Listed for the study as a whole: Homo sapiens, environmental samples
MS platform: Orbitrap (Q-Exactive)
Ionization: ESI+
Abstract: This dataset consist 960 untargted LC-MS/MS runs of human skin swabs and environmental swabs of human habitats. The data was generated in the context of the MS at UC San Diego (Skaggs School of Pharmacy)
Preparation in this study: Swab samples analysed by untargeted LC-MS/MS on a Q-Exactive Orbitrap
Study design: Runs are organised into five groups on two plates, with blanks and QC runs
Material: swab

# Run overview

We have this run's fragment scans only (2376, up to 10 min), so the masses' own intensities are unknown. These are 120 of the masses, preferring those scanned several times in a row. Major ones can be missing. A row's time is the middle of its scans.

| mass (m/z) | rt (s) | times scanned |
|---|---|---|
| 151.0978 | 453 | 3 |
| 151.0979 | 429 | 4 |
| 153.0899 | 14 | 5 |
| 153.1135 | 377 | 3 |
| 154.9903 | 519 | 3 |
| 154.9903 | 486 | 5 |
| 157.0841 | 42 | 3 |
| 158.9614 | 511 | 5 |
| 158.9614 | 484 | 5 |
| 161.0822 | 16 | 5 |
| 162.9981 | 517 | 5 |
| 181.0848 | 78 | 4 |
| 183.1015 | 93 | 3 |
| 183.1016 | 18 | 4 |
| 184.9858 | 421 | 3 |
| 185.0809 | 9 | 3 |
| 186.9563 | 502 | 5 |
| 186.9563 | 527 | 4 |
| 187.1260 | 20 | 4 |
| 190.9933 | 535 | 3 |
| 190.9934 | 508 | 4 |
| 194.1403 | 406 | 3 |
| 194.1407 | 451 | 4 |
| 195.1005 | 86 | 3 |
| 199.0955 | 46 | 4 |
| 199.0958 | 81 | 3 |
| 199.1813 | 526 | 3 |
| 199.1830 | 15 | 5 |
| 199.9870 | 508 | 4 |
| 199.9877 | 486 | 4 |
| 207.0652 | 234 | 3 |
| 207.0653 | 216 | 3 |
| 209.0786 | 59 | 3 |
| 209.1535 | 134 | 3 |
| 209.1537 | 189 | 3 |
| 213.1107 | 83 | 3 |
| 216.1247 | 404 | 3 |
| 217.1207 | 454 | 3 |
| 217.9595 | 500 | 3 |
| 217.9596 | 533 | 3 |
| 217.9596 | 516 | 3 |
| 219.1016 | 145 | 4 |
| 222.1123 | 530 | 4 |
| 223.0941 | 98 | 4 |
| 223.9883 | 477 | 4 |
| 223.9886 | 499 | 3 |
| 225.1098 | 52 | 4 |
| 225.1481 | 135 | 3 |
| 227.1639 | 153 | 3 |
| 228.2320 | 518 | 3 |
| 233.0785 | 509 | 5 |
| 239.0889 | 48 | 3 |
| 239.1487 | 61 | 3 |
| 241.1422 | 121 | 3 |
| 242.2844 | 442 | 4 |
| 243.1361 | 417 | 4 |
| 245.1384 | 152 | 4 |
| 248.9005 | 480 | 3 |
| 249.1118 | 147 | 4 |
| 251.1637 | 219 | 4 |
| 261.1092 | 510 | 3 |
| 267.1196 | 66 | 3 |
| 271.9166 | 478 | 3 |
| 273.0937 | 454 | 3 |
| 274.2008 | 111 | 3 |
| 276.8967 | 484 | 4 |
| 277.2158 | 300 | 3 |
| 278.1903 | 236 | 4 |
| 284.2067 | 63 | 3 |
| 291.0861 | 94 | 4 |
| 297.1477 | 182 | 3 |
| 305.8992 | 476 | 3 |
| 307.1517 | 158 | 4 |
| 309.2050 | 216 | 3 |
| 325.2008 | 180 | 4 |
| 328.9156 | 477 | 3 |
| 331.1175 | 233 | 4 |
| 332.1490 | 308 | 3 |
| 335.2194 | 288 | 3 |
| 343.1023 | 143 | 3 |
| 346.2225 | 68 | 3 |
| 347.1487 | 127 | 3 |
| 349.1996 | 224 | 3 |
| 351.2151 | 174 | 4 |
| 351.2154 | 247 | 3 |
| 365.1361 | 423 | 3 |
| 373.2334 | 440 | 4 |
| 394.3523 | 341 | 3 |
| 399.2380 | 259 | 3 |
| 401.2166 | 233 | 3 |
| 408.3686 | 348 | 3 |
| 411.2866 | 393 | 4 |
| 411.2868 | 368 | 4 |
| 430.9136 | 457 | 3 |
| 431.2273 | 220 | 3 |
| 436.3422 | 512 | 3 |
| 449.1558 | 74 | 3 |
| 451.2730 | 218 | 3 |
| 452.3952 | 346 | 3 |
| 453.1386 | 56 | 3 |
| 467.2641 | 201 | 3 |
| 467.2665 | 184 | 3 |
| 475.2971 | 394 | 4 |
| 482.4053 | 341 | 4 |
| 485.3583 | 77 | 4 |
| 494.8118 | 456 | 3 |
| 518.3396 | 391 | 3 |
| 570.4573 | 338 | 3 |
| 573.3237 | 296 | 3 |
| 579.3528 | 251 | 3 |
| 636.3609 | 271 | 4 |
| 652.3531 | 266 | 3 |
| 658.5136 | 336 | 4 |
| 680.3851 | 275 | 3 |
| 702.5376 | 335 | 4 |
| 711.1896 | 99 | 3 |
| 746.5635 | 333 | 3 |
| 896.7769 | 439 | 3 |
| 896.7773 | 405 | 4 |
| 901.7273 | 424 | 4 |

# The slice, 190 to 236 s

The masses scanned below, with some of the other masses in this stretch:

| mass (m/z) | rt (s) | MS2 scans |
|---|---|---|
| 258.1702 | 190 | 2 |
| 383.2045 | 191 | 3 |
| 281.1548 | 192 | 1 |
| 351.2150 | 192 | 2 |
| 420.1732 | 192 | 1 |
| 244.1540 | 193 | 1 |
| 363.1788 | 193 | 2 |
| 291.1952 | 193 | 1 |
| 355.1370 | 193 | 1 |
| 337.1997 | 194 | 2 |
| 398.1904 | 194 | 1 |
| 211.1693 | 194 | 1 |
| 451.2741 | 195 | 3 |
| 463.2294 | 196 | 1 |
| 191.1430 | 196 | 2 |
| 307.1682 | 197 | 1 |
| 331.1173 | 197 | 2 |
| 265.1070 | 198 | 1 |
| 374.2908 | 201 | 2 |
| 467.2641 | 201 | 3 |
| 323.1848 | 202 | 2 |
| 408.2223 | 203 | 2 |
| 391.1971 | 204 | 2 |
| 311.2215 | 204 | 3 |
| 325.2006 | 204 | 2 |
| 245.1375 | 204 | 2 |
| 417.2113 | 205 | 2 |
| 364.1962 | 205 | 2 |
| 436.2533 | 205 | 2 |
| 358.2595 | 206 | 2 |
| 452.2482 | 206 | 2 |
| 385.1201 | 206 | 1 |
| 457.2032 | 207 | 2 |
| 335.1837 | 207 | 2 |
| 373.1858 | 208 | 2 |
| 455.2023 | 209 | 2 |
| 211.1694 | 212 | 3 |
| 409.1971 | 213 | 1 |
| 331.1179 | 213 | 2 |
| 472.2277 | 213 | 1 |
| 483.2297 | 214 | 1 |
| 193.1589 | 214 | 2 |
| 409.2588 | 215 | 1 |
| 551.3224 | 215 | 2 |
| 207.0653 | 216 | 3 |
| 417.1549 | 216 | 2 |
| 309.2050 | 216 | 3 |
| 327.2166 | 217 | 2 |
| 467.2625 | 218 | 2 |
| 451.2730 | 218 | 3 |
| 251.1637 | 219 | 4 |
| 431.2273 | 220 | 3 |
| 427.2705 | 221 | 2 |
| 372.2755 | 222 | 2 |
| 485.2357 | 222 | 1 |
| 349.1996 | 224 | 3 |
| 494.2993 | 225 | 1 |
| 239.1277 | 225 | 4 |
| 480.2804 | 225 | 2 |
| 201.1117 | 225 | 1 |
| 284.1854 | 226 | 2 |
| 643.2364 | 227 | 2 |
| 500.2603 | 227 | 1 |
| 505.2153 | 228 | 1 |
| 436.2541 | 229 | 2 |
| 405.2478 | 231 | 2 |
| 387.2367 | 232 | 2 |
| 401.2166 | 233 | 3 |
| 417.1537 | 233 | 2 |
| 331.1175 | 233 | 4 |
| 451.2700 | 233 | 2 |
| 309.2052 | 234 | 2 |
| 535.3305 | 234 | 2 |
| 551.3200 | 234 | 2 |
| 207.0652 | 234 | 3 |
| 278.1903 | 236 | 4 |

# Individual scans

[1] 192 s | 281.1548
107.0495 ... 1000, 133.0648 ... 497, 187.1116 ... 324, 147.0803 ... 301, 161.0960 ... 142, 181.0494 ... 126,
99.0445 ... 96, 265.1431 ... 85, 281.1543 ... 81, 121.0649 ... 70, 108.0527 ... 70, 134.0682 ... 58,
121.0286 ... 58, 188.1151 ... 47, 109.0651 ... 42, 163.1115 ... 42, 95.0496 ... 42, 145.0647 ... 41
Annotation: Ion formula C19H21O2+; adduct and structure open.
Fragment ions:
- m/z 281.1543 C19H21O2+ precursor
- m/z 187.1116 C13H15O+
- m/z 163.1115 C11H15O+
- m/z 161.0960 C11H13O+
- m/z 147.0803 C10H11O+
- m/z 145.0647 C10H9O+
- m/z 133.0648 C9H9O+
- m/z 121.0649 C8H9O+
- m/z 121.0286 C7H5O2+
- m/z 109.0651 C7H9O+
- m/z 107.0495 C7H7O+
- m/z 99.0445 C5H7O2+
- m/z 95.0496 C6H7O+

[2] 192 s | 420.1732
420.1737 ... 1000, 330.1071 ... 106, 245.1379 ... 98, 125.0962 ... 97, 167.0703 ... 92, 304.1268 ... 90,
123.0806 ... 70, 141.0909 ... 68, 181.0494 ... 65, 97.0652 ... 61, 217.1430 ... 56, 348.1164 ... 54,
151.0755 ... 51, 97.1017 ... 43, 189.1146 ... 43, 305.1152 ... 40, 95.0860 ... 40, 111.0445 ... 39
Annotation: Tentative composition C22H27O8+. The selected precursor is its M+1 isotope peak.

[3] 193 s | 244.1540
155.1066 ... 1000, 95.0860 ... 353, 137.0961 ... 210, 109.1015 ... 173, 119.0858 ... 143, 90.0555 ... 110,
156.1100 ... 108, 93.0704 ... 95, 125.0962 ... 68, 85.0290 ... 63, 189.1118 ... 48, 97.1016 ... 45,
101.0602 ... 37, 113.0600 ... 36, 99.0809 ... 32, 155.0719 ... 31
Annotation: Ion formula C12H22NO4+; adduct and structure open.
Fragment ions:
- m/z 189.1118 C9H17O4+
- m/z 155.1066 C9H15O2+
- m/z 137.0961 C9H13O+
- m/z 119.0858 C9H11+
- m/z 109.1015 C8H13+
- m/z 97.1016 C7H13+
- m/z 95.0860 C7H11+
- m/z 93.0704 C7H9+
- m/z 90.0555 C3H8NO2+
- m/z 85.0290 C4H5O2+

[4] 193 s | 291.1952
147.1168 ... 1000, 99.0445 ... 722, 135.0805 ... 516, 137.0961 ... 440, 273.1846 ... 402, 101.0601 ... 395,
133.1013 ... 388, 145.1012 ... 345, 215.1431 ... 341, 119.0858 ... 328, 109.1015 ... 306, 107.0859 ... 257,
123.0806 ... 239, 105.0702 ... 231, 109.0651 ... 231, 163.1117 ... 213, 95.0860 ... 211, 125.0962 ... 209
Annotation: Ion formula C18H27O3+; adduct and structure open.
Fragment ions:
- m/z 273.1846 C18H25O2+
- m/z 215.1431 C15H19O+
- m/z 163.1117 C11H15O+
- m/z 147.1168 C11H15+
- m/z 145.1012 C11H13+
- m/z 137.0961 C9H13O+
- m/z 133.1013 C10H13+
- m/z 119.0858 C9H11+
- m/z 109.1015 C8H13+
- m/z 109.0651 C7H9O+
- m/z 107.0859 C8H11+
- m/z 105.0702 C8H9+
- m/z 101.0601 C5H9O2+
- m/z 99.0445 C5H7O2+
- m/z 95.0860 C7H11+

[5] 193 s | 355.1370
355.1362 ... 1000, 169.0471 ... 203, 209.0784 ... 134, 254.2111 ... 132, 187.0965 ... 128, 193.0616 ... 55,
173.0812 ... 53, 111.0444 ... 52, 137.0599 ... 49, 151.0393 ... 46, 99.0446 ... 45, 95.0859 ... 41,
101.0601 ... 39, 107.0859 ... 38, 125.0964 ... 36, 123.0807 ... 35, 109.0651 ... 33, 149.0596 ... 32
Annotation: Neutral losses: C6H10O4 to 209.0784. Low-mass fragments fit 111.0444 C6H7O2+, 109.0651 C7H9O+, 107.0859 C8H11+, 101.0601 C5H9O2+, 99.0446 C5H7O2+, 95.0859 C7H11+.

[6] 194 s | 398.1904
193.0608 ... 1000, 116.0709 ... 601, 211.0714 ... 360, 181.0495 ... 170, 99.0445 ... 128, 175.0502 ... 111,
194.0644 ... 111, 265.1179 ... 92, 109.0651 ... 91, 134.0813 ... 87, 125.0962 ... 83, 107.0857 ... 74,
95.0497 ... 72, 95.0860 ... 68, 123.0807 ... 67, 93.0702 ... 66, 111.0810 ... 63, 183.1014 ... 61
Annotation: Low-mass fragments fit 134.0813 C5H12NO3+, 116.0709 C5H10NO2+, 111.0810 C7H11O+, 109.0651 C7H9O+, 107.0857 C8H11+, 99.0445 C5H7O2+, 95.0860 C7H11+, 95.0497 C6H7O+, 93.0702 C7H9+.

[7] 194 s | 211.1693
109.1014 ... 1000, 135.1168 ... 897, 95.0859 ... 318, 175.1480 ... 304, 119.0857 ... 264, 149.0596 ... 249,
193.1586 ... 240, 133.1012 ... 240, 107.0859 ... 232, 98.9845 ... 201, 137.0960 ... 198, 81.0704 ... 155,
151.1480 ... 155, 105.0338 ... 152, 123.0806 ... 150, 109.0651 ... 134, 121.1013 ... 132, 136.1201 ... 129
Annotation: Ion formula C13H23O2+; adduct and structure open.
Fragment ions:
- m/z 193.1586 C13H21O+
- m/z 175.1480 C13H19+
- m/z 151.1480 C11H19+
- m/z 137.0960 C9H13O+
- m/z 135.1168 C10H15+
- m/z 133.1012 C10H13+
- m/z 121.1013 C9H13+
- m/z 109.1014 C8H13+
- m/z 109.0651 C7H9O+
- m/z 107.0859 C8H11+
- m/z 95.0859 C7H11+
- m/z 81.0704 C6H9+

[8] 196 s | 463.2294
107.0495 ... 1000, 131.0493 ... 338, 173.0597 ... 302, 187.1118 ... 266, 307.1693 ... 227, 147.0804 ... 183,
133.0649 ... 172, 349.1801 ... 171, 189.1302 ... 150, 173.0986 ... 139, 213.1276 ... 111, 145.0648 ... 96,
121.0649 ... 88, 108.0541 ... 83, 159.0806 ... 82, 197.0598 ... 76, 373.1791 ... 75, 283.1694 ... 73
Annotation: [M+H]+ of C25H34O8. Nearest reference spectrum 2-[1,7-bis(4-hydroxyphenyl)heptan-3-yloxy]-6-(hydroxymethyl)oxane-3,4,5-triol, OCC1OC(OC(CCCCc2ccc(O)cc2)CCc2ccc(O)cc2)C(O)C(O)C1O; the fit is partial, so an isomer is as likely.
Fragment ions:
- m/z 373.1791 C25H25O3+
- m/z 349.1801 C23H25O3+
- m/z 283.1694 C19H23O2+
- m/z 213.1276 C15H17O+
- m/z 197.0598 C13H9O2+
- m/z 187.1118 C13H15O+
- m/z 173.0597 C11H9O2+
- m/z 159.0806 C11H11O+
- m/z 147.0804 C10H11O+
- m/z 145.0648 C10H9O+
- m/z 133.0649 C9H9O+
- m/z 131.0493 C9H7O+
- m/z 121.0649 C8H9O+
- m/z 107.0495 C7H7O+

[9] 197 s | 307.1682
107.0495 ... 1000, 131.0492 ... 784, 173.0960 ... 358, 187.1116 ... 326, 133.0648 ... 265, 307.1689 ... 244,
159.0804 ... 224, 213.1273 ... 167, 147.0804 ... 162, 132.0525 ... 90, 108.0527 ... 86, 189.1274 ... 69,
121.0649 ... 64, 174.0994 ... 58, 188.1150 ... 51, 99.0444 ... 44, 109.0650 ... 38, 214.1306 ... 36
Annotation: Ion formula C21H23O2+; adduct and structure open.
Fragment ions:
- m/z 307.1689 C21H23O2+ precursor
- m/z 213.1273 C15H17O+
- m/z 189.1274 C13H17O+
- m/z 187.1116 C13H15O+
- m/z 173.0960 C12H13O+
- m/z 159.0804 C11H11O+
- m/z 147.0804 C10H11O+
- m/z 133.0648 C9H9O+
- m/z 131.0492 C9H7O+
- m/z 121.0649 C8H9O+
- m/z 107.0495 C7H7O+
- m/z 99.0444 C5H7O2+

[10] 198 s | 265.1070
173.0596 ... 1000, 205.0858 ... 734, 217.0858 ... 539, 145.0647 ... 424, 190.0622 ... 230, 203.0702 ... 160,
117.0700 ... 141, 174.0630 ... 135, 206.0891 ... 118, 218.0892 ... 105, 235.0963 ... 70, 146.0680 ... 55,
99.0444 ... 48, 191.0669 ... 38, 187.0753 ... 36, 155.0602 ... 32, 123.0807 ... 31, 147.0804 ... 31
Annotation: Ion formula C14H17O5+; adduct and structure open.
Fragment ions:
- m/z 235.0963 C13H15O4+
- m/z 217.0858 C13H13O3+
- m/z 205.0858 C12H13O3+
- m/z 203.0702 C12H11O3+
- m/z 190.0622 C11H10O3+•
- m/z 173.0596 C11H9O2+
- m/z 145.0647 C10H9O+
- m/z 117.0700 C9H9+
- m/z 99.0444 C5H7O2+

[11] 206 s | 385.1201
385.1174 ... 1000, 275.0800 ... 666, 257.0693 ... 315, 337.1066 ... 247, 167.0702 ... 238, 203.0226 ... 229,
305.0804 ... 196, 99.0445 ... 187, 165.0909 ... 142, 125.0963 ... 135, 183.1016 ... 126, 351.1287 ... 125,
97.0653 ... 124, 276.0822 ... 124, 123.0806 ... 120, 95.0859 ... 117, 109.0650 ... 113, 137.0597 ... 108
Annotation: Low-mass fragments fit 109.0650 C7H9O+, 99.0445 C5H7O2+, 97.0653 C6H9O+, 95.0859 C7H11+.

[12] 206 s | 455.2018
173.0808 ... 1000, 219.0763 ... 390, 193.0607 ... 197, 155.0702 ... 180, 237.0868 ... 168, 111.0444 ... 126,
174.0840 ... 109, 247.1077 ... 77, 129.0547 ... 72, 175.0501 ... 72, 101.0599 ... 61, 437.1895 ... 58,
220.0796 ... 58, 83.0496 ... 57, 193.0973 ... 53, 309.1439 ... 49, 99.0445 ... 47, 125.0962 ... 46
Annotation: Low-mass fragments fit 111.0444 C6H7O2+, 101.0599 C5H9O2+, 83.0496 C5H7O+.

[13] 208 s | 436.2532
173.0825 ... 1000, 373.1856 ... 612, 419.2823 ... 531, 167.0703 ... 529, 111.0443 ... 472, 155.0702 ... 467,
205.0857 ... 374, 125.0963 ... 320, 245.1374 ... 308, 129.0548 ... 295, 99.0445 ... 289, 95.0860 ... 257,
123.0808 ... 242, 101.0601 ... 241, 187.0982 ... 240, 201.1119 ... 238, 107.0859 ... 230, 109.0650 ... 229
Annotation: Tentative composition C20H38NO9+. Another ion of the same compound would help confirm this.
Fragment ions:
- m/z 373.1856 C18H29O8+
- m/z 245.1374 C12H21O5+
- m/z 205.0857 C12H13O3+
- m/z 201.1119 C10H17O4+
- m/z 167.0703 C9H11O3+
- m/z 155.0702 C8H11O3+
- m/z 129.0548 C6H9O3+
- m/z 111.0443 C6H7O2+
- m/z 109.0650 C7H9O+
- m/z 107.0859 C8H11+
- m/z 101.0601 C5H9O2+
- m/z 99.0445 C5H7O2+
- m/z 95.0860 C7H11+

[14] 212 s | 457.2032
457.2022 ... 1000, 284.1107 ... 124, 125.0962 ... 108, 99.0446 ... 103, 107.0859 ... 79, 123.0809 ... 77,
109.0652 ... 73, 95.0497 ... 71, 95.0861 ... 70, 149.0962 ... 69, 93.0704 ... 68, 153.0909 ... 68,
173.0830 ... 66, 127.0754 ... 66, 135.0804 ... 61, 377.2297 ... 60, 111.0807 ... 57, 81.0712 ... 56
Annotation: Likely formula C20H34O10 ([M+Na]+, ion C20H34NaO10+). Another ion of the same compound would help confirm this.
Fragment ions:
- m/z 457.2022 C20H34NaO10+ precursor
- m/z 153.0909 C9H13O2+
- m/z 149.0962 C10H13O+
- m/z 127.0754 C7H11O2+
- m/z 111.0807 C7H11O+
- m/z 109.0652 C7H9O+
- m/z 107.0859 C8H11+
- m/z 99.0446 C5H7O2+
- m/z 95.0861 C7H11+
- m/z 95.0497 C6H7O+
- m/z 93.0704 C7H9+

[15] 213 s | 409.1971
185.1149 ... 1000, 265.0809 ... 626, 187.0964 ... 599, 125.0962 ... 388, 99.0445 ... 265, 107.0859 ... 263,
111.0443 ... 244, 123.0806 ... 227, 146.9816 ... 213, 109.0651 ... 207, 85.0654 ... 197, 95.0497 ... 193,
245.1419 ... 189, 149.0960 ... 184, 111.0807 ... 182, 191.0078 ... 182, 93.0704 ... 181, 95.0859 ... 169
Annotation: Low-mass fragments fit 111.0807 C7H11O+, 111.0443 C6H7O2+, 109.0651 C7H9O+, 107.0859 C8H11+, 99.0445 C5H7O2+, 95.0859 C7H11+, 95.0497 C6H7O+, 93.0704 C7H9+, 85.0654 C5H9O+.

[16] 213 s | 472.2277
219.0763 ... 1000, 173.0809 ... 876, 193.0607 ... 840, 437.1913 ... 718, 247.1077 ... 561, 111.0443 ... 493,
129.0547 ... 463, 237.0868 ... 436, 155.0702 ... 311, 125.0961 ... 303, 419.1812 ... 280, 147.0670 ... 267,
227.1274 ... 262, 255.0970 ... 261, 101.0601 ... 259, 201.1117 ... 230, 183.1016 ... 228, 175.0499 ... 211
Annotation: Neutral losses: H2O + NH3 to 437.1913. Low-mass fragments fit 111.0443 C6H7O2+, 101.0601 C5H9O2+. Tentative formulas, best first: C21H34N3O9+ 0.10.

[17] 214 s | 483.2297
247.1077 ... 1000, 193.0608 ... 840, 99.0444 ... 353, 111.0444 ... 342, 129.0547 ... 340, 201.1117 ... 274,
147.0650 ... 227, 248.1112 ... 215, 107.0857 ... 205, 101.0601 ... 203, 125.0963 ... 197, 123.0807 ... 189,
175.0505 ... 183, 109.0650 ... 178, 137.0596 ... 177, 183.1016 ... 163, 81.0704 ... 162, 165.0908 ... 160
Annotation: Low-mass fragments fit 111.0444 C6H7O2+, 109.0650 C7H9O+, 107.0857 C8H11+, 101.0601 C5H9O2+, 99.0444 C5H7O2+, 81.0704 C6H9+.

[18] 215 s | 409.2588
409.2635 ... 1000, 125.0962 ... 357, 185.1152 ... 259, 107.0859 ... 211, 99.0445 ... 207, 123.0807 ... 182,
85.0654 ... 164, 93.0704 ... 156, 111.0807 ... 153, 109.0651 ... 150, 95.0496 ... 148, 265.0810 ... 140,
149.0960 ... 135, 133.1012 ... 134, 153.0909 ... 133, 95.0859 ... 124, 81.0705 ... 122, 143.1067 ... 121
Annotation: Low-mass fragments fit 133.1012 C10H13+, 111.0807 C7H11O+, 109.0651 C7H9O+, 107.0859 C8H11+, 99.0445 C5H7O2+, 95.0859 C7H11+, 95.0496 C6H7O+, 93.0704 C7H9+, 85.0654 C5H9O+, 81.0705 C6H9+. Tentative formulas, best first: C24H33N4O2+ 0.12.

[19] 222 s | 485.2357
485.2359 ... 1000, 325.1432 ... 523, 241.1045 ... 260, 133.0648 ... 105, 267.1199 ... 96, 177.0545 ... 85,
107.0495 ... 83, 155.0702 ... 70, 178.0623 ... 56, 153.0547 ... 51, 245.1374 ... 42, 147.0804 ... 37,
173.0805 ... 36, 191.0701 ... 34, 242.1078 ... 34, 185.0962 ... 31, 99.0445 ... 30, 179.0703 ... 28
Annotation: Likely formula C22H38O10 ([M+Na]+, ion C22H38NaO10+). Another ion of the same compound would help confirm this.
Fragment ions:
- m/z 485.2359 C22H38NaO10+ precursor
- m/z 267.1199 C12H20NaO5+
- m/z 241.1045 C10H18NaO5+
- m/z 191.0701 C11H11O3+
- m/z 185.0962 C13H13O+
- m/z 179.0703 C10H11O3+
- m/z 178.0623 C10H10O3+•
- m/z 177.0545 C10H9O3+
- m/z 173.0805 C8H13O4+
- m/z 155.0702 C8H11O3+
- m/z 153.0547 C8H9O3+
- m/z 147.0804 C10H11O+
- m/z 133.0648 C9H9O+
- m/z 107.0495 C7H7O+
- m/z 99.0445 C5H7O2+

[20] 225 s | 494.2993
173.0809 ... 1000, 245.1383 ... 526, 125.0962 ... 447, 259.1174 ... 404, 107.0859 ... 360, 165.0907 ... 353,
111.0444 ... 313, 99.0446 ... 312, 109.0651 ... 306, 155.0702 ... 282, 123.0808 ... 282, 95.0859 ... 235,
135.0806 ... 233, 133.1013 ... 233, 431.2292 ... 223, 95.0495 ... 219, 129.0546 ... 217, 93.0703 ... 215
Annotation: Low-mass fragments fit 133.1013 C10H13+, 111.0444 C6H7O2+, 109.0651 C7H9O+, 107.0859 C8H11+, 99.0446 C5H7O2+, 95.0859 C7H11+, 95.0495 C6H7O+, 93.0703 C7H9+.

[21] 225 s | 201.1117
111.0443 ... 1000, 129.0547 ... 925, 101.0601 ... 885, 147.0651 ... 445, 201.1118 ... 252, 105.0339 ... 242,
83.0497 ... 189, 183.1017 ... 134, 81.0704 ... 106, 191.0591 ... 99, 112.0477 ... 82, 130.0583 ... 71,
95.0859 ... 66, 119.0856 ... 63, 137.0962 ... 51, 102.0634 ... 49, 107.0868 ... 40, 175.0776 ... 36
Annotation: Ion formula C10H17O4+; adduct and structure open. May be an in-source fragment.
Fragment ions:
- m/z 201.1118 C10H17O4+ precursor
- m/z 183.1017 C10H15O3+
- m/z 147.0651 C6H11O4+
- m/z 137.0962 C9H13O+
- m/z 129.0547 C6H9O3+
- m/z 119.0856 C9H11+
- m/z 111.0443 C6H7O2+
- m/z 105.0339 C7H5O+
- m/z 101.0601 C5H9O2+
- m/z 95.0859 C7H11+
- m/z 83.0497 C5H7O+
- m/z 81.0704 C6H9+

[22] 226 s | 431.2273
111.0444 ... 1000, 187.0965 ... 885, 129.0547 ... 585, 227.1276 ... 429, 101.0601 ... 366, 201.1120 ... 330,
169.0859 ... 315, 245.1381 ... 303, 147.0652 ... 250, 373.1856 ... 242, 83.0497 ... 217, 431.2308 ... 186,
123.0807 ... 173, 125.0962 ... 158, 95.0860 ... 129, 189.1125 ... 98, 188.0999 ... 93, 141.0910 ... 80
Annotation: Ion formula C21H35O9+; adduct and structure open.
Fragment ions:
- m/z 431.2308 C21H35O9+ precursor
- m/z 373.1856 C18H29O8+
- m/z 245.1381 C12H21O5+
- m/z 227.1276 C12H19O4+
- m/z 201.1120 C10H17O4+
- m/z 189.1125 C9H17O4+
- m/z 187.0965 C9H15O4+
- m/z 169.0859 C9H13O3+
- m/z 147.0652 C6H11O4+
- m/z 141.0910 C8H13O2+
- m/z 129.0547 C6H9O3+
- m/z 111.0444 C6H7O2+
- m/z 101.0601 C5H9O2+
- m/z 95.0860 C7H11+
- m/z 83.0497 C5H7O+

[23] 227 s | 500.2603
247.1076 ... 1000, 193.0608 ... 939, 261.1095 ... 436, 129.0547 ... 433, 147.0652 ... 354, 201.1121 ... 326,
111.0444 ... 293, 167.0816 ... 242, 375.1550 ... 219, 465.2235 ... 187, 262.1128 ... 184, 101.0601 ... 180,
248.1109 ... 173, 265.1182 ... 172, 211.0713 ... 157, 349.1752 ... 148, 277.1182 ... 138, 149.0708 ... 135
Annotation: Neutral losses: H2O + NH3 to 465.2235. Low-mass fragments fit 111.0444 C6H7O2+, 101.0601 C5H9O2+.

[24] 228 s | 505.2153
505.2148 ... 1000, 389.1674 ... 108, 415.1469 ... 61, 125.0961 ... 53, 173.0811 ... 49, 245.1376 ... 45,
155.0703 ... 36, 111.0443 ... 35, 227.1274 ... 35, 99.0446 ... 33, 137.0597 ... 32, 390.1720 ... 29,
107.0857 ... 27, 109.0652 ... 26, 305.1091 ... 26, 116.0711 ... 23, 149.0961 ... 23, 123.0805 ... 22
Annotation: Low-mass fragments fit 116.0711 C5H10NO2+, 111.0443 C6H7O2+, 109.0652 C7H9O+, 107.0857 C8H11+, 99.0446 C5H7O2+.

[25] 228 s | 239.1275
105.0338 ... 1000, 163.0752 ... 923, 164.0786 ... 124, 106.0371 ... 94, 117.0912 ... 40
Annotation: Likely formula C13H18O4 ([M+H]+, ion C13H19O4+).
Fragment ions:
- m/z 163.0752 C10H11O2+
- m/z 117.0912 C6H13O2+
- m/z 105.0338 C7H5O+

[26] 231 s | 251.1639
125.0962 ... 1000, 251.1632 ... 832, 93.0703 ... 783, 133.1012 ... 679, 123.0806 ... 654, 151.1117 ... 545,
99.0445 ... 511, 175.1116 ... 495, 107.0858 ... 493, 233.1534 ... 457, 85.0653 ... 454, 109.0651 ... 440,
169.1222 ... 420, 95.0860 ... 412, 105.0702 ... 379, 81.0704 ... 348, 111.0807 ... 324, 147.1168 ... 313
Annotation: Ion formula C15H23O3+; adduct and structure open.
Fragment ions:
- m/z 251.1632 C15H23O3+ precursor
- m/z 233.1534 C15H21O2+
- m/z 175.1116 C12H15O+
- m/z 169.1222 C10H17O2+
- m/z 151.1117 C10H15O+
- m/z 147.1168 C11H15+
- m/z 133.1012 C10H13+
- m/z 111.0807 C7H11O+
- m/z 109.0651 C7H9O+
- m/z 107.0858 C8H11+
- m/z 105.0702 C8H9+
- m/z 99.0445 C5H7O2+
- m/z 95.0860 C7H11+
- m/z 93.0703 C7H9+
- m/z 85.0653 C5H9O+
- m/z 81.0704 C6H9+

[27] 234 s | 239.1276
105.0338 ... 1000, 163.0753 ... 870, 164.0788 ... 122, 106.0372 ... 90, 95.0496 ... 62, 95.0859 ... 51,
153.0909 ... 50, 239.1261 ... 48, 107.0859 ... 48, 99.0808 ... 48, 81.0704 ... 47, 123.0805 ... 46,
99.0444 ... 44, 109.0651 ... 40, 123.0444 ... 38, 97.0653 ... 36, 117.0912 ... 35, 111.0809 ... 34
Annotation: Ion formula C13H19O4+; adduct and structure open. Likely class: Benzene and substituted derivatives.
Fragment ions:
- m/z 239.1261 C13H19O4+ precursor
- m/z 163.0753 C10H11O2+
- m/z 153.0909 C9H13O2+
- m/z 107.0859 C8H11+
- m/z 105.0338 C7H5O+
- m/z 99.0808 C6H11O+
- m/z 99.0444 C5H7O2+
- m/z 95.0859 C7H11+
- m/z 95.0496 C6H7O+
- m/z 81.0704 C6H9+

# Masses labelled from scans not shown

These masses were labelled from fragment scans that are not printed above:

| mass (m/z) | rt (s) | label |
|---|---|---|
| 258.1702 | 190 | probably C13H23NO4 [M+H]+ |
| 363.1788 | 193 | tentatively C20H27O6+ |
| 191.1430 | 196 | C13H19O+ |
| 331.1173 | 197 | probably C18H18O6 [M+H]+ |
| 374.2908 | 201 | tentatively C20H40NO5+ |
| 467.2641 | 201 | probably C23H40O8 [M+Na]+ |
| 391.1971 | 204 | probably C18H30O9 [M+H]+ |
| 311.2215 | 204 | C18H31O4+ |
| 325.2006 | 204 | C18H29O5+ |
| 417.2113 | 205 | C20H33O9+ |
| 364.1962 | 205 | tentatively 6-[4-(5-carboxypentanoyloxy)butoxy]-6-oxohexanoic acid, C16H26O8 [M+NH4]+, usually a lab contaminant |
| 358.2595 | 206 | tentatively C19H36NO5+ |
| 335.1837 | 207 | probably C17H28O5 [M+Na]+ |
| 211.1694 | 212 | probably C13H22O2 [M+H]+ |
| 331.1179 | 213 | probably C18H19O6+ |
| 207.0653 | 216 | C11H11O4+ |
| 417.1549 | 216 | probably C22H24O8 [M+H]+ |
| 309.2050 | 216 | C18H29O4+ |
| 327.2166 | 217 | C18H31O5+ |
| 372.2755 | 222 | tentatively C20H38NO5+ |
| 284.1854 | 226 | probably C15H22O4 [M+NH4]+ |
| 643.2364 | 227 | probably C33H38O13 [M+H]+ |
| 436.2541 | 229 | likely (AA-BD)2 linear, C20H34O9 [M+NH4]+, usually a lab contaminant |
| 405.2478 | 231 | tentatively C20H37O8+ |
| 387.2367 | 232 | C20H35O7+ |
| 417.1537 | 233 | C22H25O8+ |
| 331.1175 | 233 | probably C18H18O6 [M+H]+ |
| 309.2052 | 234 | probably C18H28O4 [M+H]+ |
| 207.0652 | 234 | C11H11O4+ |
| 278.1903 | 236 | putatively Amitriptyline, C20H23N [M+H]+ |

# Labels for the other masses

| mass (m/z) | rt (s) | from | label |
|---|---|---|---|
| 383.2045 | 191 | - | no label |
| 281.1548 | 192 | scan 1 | C19H21O2+ |
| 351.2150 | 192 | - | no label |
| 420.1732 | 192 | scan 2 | perhaps an isotope peak of C22H27O8+ |
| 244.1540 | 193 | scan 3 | C12H22NO4+ |
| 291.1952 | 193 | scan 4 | C18H27O3+ |
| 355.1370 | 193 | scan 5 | no label |
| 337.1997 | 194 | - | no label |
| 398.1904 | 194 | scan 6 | no label |
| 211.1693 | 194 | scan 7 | C13H23O2+ |
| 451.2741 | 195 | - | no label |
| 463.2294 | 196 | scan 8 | tentatively 2-[1,7-bis(4-hydroxyphenyl)heptan-3-yloxy]-6-(hydroxymethyl)oxane-3,4,5-triol or an isomer, C25H34O8 [M+H]+ |
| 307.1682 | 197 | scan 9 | C21H23O2+ |
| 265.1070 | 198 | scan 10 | C14H17O5+ |
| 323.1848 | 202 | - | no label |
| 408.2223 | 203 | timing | probably [M+NH4]+ of the molecule that gives 391.1971 (C18H30O9) |
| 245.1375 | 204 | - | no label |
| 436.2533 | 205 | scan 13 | tentatively C20H38NO9+ |
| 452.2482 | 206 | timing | probably [M+NH4]+ of the molecule that gives 457.2032 (C20H34O10) |
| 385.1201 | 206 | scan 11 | no label |
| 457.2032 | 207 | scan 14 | probably C20H34O10 [M+Na]+ |
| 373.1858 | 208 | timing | probably [M+H-H2O]+ of the molecule that gives 391.1971 (C18H30O9) |
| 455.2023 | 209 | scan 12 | no label |
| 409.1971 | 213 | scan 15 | no label |
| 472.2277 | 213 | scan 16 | no label |
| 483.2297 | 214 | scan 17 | no label |
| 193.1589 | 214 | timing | probably [M+H-H2O]+ of the molecule that gives 211.1694 (C13H22O2) |
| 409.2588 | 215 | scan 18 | no label |
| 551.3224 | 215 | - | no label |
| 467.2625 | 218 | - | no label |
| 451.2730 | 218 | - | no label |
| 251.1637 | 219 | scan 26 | C15H23O3+ |
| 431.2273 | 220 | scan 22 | C21H35O9+ |
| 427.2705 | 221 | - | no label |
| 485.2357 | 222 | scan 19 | probably C22H38O10 [M+Na]+ |
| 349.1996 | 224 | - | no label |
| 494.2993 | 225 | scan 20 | no label |
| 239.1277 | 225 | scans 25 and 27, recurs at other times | probably C13H18O4 [M+H]+ (perhaps background, or a peak's tail) |
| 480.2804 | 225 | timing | probably [M+NH4]+ of the molecule that gives 485.2357 (C22H38O10) |
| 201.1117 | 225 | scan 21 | C10H17O4+ |
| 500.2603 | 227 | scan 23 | no label |
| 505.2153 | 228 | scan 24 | no label |
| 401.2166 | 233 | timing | probably [M+H-H2O]+ of the molecule that gives 436.2541 (likely (AA-BD)2 linear), usually a lab contaminant |
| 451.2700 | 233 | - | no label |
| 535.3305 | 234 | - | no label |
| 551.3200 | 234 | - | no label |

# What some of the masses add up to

- At 204 s, 3 masses probably come from one molecule, C18H30O9: 391.1971 [M+H]+, 408.2223 [M+NH4]+ and 373.1858 [M+H-H2O]+.
- At 207 s, 2 masses probably come from one molecule, C20H34O10: 457.2032 [M+Na]+ and 452.2482 [M+NH4]+.
- At 212 s, 2 masses probably come from one molecule, C13H22O2: 211.1694 [M+H]+ and 193.1589 [M+H-H2O]+.
- At 222 s, 2 masses probably come from one molecule, C22H38O10: 485.2357 [M+Na]+ and 480.2804 [M+NH4]+.
- At 229 s, 2 masses probably come from one molecule, likely (AA-BD)2 linear (C20H34O9), usually a lab contaminant: 436.2541 [M+NH4]+ and 401.2166 [M+H-H2O]+.